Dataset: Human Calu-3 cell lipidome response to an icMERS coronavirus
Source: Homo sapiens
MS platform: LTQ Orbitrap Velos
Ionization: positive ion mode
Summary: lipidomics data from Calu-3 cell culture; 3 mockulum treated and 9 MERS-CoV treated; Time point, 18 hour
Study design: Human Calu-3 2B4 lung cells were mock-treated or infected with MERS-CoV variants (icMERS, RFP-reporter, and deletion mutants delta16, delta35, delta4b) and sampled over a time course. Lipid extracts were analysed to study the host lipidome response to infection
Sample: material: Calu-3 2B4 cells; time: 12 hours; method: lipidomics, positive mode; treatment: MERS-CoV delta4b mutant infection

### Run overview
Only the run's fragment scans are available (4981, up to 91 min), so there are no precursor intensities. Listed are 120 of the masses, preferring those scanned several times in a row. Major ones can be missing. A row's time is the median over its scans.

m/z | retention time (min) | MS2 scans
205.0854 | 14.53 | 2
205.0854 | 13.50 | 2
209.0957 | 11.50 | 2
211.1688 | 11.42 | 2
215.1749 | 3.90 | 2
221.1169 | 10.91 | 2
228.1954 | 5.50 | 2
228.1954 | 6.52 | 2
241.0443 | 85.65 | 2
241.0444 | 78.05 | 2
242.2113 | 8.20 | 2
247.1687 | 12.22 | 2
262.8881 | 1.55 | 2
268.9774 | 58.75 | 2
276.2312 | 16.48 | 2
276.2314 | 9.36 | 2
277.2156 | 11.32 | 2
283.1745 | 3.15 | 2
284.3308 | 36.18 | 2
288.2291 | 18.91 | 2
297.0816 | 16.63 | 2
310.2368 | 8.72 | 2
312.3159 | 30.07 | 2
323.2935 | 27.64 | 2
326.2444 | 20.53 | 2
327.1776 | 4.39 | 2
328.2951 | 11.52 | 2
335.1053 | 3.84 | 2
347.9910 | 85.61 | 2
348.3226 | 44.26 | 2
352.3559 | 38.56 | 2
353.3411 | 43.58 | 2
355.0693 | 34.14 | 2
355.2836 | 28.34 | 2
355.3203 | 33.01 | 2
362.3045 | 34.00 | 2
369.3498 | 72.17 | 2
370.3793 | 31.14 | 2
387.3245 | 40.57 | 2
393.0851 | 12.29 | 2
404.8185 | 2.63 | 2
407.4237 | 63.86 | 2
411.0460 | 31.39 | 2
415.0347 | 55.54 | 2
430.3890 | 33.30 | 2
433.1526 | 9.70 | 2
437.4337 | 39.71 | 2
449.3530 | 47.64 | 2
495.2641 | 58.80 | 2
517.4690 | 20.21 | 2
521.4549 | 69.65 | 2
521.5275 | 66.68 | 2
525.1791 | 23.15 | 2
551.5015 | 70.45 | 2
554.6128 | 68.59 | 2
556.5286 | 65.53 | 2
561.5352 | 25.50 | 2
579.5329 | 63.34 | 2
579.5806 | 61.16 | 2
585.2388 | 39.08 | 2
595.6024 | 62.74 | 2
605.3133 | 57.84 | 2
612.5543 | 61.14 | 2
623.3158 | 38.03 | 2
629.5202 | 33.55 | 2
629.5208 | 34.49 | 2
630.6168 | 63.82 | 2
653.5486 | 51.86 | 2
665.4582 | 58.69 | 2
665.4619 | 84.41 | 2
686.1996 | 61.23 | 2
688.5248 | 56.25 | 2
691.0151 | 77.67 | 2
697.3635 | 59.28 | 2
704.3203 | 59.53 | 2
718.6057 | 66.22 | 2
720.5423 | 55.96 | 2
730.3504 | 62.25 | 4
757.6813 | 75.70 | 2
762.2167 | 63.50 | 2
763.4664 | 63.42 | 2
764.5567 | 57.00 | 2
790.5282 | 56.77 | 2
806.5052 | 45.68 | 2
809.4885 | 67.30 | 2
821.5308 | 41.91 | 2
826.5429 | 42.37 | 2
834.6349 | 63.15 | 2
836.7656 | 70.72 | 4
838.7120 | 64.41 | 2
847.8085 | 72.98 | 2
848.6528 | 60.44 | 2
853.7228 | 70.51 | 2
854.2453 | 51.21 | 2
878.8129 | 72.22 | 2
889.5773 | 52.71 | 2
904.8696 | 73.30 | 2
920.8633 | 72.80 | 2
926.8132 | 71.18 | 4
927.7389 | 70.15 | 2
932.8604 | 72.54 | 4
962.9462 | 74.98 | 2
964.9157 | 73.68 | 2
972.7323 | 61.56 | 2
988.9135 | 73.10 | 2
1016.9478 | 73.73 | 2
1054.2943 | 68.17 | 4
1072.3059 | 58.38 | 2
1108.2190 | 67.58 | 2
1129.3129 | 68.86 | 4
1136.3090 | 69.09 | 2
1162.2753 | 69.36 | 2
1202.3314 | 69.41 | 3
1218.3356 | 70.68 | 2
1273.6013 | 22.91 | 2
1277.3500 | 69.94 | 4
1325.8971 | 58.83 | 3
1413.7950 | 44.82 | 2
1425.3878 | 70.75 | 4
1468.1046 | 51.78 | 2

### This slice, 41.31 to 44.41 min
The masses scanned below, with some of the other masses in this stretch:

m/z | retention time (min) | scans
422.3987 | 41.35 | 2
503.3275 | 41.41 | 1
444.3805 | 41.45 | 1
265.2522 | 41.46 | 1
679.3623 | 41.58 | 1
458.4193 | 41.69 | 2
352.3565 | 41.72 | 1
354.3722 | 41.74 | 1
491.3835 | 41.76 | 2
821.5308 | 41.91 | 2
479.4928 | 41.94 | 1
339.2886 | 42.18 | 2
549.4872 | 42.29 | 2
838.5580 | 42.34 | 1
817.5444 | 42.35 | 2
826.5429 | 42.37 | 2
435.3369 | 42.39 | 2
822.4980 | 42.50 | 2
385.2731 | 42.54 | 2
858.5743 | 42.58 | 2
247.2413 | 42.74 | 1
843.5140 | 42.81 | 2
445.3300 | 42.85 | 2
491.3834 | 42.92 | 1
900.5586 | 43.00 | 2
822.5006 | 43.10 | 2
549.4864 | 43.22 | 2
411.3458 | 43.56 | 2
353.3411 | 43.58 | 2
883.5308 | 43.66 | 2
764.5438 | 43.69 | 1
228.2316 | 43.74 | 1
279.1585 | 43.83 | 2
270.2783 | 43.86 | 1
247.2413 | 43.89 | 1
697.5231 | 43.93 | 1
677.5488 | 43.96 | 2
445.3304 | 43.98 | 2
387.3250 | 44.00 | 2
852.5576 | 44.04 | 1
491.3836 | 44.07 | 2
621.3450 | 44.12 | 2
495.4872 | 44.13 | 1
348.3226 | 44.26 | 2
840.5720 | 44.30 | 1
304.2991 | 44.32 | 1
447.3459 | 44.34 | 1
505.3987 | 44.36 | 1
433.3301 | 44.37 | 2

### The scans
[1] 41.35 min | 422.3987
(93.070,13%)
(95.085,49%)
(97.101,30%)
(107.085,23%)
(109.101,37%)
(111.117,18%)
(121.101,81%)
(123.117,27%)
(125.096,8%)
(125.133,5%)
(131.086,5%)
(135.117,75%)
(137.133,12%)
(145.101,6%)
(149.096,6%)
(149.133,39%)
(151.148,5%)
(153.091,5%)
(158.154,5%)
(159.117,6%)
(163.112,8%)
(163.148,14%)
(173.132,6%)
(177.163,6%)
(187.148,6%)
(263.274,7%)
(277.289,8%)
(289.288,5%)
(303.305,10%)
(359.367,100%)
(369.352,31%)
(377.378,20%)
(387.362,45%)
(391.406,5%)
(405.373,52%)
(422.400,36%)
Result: Best ion formula, uncertain: C27H52NO2+. Estimated probability 0.89.
Annotated peaks: 93.070 C7H9+; 95.085 C7H11+; 97.101 C7H13+; 107.085 C8H11+; 109.101 C8H13+; 111.117 C8H15+; 121.101 C9H13+; 123.117 C9H15+; 125.096 C8H13O+; 125.133 C9H17+; 131.086 C10H11+; 135.117 C10H15+; 137.133 C10H17+; 145.101 C11H13+; 149.096 C10H13O+; 149.133 C11H17+; 151.148 C11H19+; 153.091 C9H13O2+; 158.154 C9H20NO+; 159.117 C12H15+; 163.112 C11H15O+; 163.148 C12H19+; 173.132 C13H17+; 177.163 C13H21+; 187.148 C14H19+; 263.274 C19H35+ (loss of C8H17NO2); 277.289 C20H37+ (loss of C7H15NO2); 289.288 C21H37+ (loss of C6H15NO2); 303.305 C22H39+ (loss of C5H13NO2); 359.367 C26H47+ (loss of CH5NO2); 369.352 C27H45+ (loss of 2 H2O + NH3); 377.378 C26H49O+ (loss of CH3NO); 387.362 C27H47O+ (loss of H2O + NH3); 405.373 C27H49O2+ (loss of NH3); 422.400 precursor

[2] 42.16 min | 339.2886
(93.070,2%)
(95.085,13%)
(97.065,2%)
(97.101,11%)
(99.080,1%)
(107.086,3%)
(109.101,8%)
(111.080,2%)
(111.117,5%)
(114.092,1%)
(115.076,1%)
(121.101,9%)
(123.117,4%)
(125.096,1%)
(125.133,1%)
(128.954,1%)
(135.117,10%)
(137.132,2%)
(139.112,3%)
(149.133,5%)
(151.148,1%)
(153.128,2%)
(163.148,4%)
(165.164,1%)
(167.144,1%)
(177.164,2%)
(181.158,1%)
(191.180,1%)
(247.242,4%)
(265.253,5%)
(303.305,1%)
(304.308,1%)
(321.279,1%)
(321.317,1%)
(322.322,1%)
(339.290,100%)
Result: The ion is C21H39O3+. Estimated probability 1.00.
Annotated peaks: 93.070 C7H9+; 95.085 C7H11+; 97.065 C6H9O+; 97.101 C7H13+; 99.080 C6H11O+; 107.086 C8H11+; 109.101 C8H13+; 111.080 C7H11O+; 111.117 C8H15+; 115.076 C6H11O2+; 121.101 C9H13+; 123.117 C9H15+; 125.096 C8H13O+; 125.133 C9H17+; 135.117 C10H15+; 137.132 C10H17+; 139.112 C9H15O+; 149.133 C11H17+ (loss of C10H22O3); 151.148 C11H19+ (loss of C10H20O3); 153.128 C10H17O+ (loss of C11H22O2); 163.148 C12H19+ (loss of C9H20O3); 165.164 C12H21+ (loss of C9H18O3); 167.144 C11H19O+ (loss of C10H20O2); 177.164 C13H21+ (loss of C8H18O3); 181.158 C12H21O+ (loss of C9H18O2); 191.180 C14H23+ (loss of C7H16O3); 247.242 C18H31+ (loss of C3H8O3); 265.253 C18H33O+ (loss of C3H6O2); 321.279 C21H37O2+ (loss of H2O); 339.290 precursor

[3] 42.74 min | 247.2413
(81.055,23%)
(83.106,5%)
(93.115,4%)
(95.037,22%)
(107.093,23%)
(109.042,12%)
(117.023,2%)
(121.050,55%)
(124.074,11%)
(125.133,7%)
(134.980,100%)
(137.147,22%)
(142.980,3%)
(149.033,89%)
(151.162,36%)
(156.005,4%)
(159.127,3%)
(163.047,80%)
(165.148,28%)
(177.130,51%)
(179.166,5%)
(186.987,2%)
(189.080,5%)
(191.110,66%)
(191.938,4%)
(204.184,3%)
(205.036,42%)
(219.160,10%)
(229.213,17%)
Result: The ion is C18H31+. This scan alone may not settle the call. Much of the strong signal is not assigned to this ion.

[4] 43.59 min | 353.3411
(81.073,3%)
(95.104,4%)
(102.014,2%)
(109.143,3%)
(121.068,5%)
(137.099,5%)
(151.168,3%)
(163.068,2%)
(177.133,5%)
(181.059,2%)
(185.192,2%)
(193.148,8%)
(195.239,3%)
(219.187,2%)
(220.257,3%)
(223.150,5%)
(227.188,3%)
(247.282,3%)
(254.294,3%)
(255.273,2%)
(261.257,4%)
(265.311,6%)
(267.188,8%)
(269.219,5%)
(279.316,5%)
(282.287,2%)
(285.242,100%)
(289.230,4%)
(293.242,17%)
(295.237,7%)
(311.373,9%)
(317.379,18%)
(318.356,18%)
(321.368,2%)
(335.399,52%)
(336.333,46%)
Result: Best ion formula, uncertain: C23H45O2+. This scan alone may not settle the call. Much of the strong signal is not assigned to this ion.

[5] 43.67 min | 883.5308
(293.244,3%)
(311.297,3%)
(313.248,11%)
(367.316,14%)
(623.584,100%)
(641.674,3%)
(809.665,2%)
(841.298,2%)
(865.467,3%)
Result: The ion is C47H80O13P+. This scan alone may not settle the call. Much of the strong signal is not assigned to this ion.

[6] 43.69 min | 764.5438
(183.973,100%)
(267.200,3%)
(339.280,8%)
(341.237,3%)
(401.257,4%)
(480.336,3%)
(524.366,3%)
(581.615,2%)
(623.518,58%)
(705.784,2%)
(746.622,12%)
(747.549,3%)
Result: Best ion formula, uncertain: C40H79NO10P+. This scan alone may not settle the call.

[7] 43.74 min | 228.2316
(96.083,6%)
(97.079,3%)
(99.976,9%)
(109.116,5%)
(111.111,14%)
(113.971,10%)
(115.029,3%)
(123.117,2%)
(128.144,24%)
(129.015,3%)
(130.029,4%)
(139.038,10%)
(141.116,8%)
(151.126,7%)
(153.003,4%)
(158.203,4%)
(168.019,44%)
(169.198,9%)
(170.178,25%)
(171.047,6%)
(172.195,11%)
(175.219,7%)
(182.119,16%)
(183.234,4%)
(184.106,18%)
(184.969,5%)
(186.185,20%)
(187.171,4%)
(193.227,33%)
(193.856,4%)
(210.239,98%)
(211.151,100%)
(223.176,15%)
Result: Best ion formula, uncertain: C14H30NO+. Much of the strong signal is not assigned to this ion.

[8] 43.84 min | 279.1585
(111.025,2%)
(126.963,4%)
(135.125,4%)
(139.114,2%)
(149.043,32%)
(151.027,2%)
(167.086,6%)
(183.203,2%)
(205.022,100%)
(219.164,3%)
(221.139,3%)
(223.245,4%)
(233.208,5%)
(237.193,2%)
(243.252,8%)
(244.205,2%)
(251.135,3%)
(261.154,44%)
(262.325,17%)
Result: The ion is C16H23O4+. This scan alone may not settle the call. Much of the strong signal is not assigned to this ion.

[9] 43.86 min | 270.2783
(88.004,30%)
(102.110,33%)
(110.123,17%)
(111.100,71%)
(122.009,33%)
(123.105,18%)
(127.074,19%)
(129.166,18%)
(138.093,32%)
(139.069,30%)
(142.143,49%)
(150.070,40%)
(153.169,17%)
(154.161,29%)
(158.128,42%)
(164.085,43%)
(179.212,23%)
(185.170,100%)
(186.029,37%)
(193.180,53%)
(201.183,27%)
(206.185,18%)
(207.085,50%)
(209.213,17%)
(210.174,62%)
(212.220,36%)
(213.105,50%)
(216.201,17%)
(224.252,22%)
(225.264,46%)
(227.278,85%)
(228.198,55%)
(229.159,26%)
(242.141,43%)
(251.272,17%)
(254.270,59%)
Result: Best ion formula, uncertain: C17H36NO+. Much of the strong signal is not assigned to this ion.

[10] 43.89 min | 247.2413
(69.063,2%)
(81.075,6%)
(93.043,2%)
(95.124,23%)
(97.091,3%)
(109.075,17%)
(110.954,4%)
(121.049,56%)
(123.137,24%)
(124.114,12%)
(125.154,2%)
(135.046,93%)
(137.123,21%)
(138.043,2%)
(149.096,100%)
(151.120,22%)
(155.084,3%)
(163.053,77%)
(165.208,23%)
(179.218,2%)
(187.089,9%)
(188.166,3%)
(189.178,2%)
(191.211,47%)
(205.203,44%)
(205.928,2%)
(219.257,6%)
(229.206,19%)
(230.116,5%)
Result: The ion is C18H31+. This scan alone may not settle the call. Much of the strong signal is not assigned to this ion.

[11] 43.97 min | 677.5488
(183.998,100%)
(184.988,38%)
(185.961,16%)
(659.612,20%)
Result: Reads as inorganic or metal-containing ion. This scan alone may not settle the call. Estimated probability 0.78.

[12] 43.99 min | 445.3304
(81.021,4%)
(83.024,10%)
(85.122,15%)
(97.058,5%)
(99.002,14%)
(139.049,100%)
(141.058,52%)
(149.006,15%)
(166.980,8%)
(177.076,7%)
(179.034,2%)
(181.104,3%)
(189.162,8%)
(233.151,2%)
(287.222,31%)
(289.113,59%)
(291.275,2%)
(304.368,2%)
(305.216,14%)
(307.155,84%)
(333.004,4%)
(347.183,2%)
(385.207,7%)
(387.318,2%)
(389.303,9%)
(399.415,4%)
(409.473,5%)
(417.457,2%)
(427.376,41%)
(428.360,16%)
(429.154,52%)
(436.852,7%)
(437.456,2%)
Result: Best ion formula, uncertain: C28H45O4+. This scan alone may not settle the call. Much of the strong signal is not assigned to this ion.

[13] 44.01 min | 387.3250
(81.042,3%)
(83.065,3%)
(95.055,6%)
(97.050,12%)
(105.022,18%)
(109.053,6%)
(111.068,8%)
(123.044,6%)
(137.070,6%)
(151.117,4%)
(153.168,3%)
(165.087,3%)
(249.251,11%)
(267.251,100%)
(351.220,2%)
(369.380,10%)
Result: The ion is C26H43O2+. This scan alone may not settle the call. Much of the strong signal is not assigned to this ion.

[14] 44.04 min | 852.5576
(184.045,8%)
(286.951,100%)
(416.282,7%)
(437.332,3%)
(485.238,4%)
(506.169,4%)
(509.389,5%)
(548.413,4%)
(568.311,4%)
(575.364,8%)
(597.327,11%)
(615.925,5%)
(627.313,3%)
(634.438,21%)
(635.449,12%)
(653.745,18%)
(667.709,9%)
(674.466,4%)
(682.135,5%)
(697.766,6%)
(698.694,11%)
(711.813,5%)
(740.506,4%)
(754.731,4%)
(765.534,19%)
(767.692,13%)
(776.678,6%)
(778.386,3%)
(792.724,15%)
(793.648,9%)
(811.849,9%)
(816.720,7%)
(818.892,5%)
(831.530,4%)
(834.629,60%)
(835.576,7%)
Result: Best ion formula, uncertain: C43H83NO13P+. This ion alone may not settle the call. Much of the strong signal is not assigned to this ion.

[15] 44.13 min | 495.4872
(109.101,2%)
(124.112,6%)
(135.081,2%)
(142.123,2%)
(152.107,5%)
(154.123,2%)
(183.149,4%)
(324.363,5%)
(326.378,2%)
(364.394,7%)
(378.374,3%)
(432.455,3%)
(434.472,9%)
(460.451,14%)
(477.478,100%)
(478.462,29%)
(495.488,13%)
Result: C31H63N2O2+; most likely C31H62N2O2 as [M+H]+. No structure assigned. Estimated probability 0.92.
Annotated peaks: 124.112 C8H14N+; 152.107 C9H14NO+; 183.149 C10H19N2O+; 324.363 C22H46N+ (loss of C9H17NO2); 364.394 C25H50N+ (loss of C6H13NO2); 434.472 C30H60N+ (loss of CH3NO2); 460.451 C31H58NO+ (loss of H2O + NH3); 477.478 C31H61N2O+ (loss of H2O); 478.462 C31H60NO2+ (loss of NH3); 495.488 precursor

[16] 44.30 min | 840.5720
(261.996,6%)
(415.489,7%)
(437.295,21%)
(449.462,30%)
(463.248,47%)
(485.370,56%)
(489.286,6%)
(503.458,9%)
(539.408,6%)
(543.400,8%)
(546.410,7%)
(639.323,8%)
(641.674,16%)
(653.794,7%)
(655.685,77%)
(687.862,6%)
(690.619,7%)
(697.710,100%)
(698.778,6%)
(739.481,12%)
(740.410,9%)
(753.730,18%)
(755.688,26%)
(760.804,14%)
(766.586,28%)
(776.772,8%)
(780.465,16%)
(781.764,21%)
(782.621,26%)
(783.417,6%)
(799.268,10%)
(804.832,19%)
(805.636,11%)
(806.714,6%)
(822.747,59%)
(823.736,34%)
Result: Best ion formula, uncertain: C46H83NO10P+. Much of the strong signal is not assigned to this ion.

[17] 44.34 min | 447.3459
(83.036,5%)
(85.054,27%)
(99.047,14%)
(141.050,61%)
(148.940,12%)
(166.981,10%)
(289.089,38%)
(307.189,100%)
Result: Best ion formula, uncertain: C28H47O4+. Much of the strong signal is not assigned to this ion.

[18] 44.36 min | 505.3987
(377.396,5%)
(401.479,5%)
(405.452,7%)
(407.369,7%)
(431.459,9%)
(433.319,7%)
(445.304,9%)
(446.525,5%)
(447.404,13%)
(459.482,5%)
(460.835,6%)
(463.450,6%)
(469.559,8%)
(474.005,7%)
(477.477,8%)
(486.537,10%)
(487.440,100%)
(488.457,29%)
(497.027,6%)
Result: Best ion formula, uncertain: C30H53N2O4+. This scan alone may not settle the call.

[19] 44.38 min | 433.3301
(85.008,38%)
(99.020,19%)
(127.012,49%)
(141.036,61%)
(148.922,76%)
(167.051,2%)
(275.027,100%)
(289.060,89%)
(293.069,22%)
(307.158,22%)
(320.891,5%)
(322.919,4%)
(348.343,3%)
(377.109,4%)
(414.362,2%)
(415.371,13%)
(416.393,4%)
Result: Best ion formula, uncertain: C27H45O4+. This scan alone may not settle the call. Much of the strong signal is not assigned to this ion.

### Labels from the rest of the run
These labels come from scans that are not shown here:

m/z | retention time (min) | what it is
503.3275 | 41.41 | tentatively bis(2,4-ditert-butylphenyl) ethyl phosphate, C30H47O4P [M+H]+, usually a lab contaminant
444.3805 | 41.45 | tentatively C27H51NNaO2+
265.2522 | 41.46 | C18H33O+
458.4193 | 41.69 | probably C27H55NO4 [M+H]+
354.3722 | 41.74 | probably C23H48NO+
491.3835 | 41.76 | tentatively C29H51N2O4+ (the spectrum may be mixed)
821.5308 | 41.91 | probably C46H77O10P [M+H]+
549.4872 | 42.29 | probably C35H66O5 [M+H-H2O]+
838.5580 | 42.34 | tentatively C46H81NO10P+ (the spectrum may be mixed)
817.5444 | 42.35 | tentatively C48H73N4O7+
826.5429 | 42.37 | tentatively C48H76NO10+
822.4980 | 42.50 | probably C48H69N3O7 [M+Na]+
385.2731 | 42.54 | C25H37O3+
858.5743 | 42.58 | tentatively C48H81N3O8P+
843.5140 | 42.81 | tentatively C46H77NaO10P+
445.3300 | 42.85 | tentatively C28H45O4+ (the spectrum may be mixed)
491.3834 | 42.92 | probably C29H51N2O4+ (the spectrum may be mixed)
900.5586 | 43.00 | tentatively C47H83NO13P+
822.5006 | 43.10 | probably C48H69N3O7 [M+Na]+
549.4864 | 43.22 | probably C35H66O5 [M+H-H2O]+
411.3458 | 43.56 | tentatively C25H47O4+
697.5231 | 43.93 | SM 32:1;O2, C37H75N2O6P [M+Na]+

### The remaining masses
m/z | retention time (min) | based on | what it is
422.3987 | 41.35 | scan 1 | tentatively C27H52NO2+
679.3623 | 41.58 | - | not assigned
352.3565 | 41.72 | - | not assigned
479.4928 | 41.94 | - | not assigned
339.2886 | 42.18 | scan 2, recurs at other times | C21H39O3+ (perhaps background, or a peak's tail)
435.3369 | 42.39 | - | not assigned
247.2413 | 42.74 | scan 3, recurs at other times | probably C18H31+ (the spectrum may be mixed) (perhaps background, or a peak's tail)
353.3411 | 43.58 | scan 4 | tentatively C23H45O2+ (the spectrum may be mixed)
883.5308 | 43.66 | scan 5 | probably C47H80O13P+ (the spectrum may be mixed)
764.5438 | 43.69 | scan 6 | tentatively C40H79NO10P+
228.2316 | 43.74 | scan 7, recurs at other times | tentatively C14H30NO+ (the spectrum may be mixed) (perhaps background, or a peak's tail)
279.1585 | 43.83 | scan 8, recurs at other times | probably C16H23O4+ (the spectrum may be mixed) (perhaps background, or a peak's tail)
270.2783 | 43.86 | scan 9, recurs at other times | tentatively C17H36NO+ (the spectrum may be mixed) (perhaps background, or a peak's tail)
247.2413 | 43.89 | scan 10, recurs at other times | probably C18H31+ (the spectrum may be mixed) (perhaps background, or a peak's tail)
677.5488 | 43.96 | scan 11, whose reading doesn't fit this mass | not assigned
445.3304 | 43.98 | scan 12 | tentatively C28H45O4+ (the spectrum may be mixed)
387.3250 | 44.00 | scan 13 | probably C26H43O2+ (the spectrum may be mixed)
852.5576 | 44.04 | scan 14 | tentatively C43H83NO13P+ (the spectrum may be mixed)
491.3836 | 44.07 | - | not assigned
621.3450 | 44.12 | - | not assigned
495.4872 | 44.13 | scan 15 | probably C31H62N2O2 [M+H]+
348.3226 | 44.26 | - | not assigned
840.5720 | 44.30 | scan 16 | tentatively C46H83NO10P+ (the spectrum may be mixed)
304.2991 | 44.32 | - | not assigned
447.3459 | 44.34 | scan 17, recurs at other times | tentatively C28H47O4+ (the spectrum may be mixed) (perhaps background, or a peak's tail)
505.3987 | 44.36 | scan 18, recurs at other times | tentatively C30H53N2O4+ (perhaps background, or a peak's tail)
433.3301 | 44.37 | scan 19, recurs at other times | tentatively C27H45O4+ (the spectrum may be mixed) (perhaps background, or a peak's tail)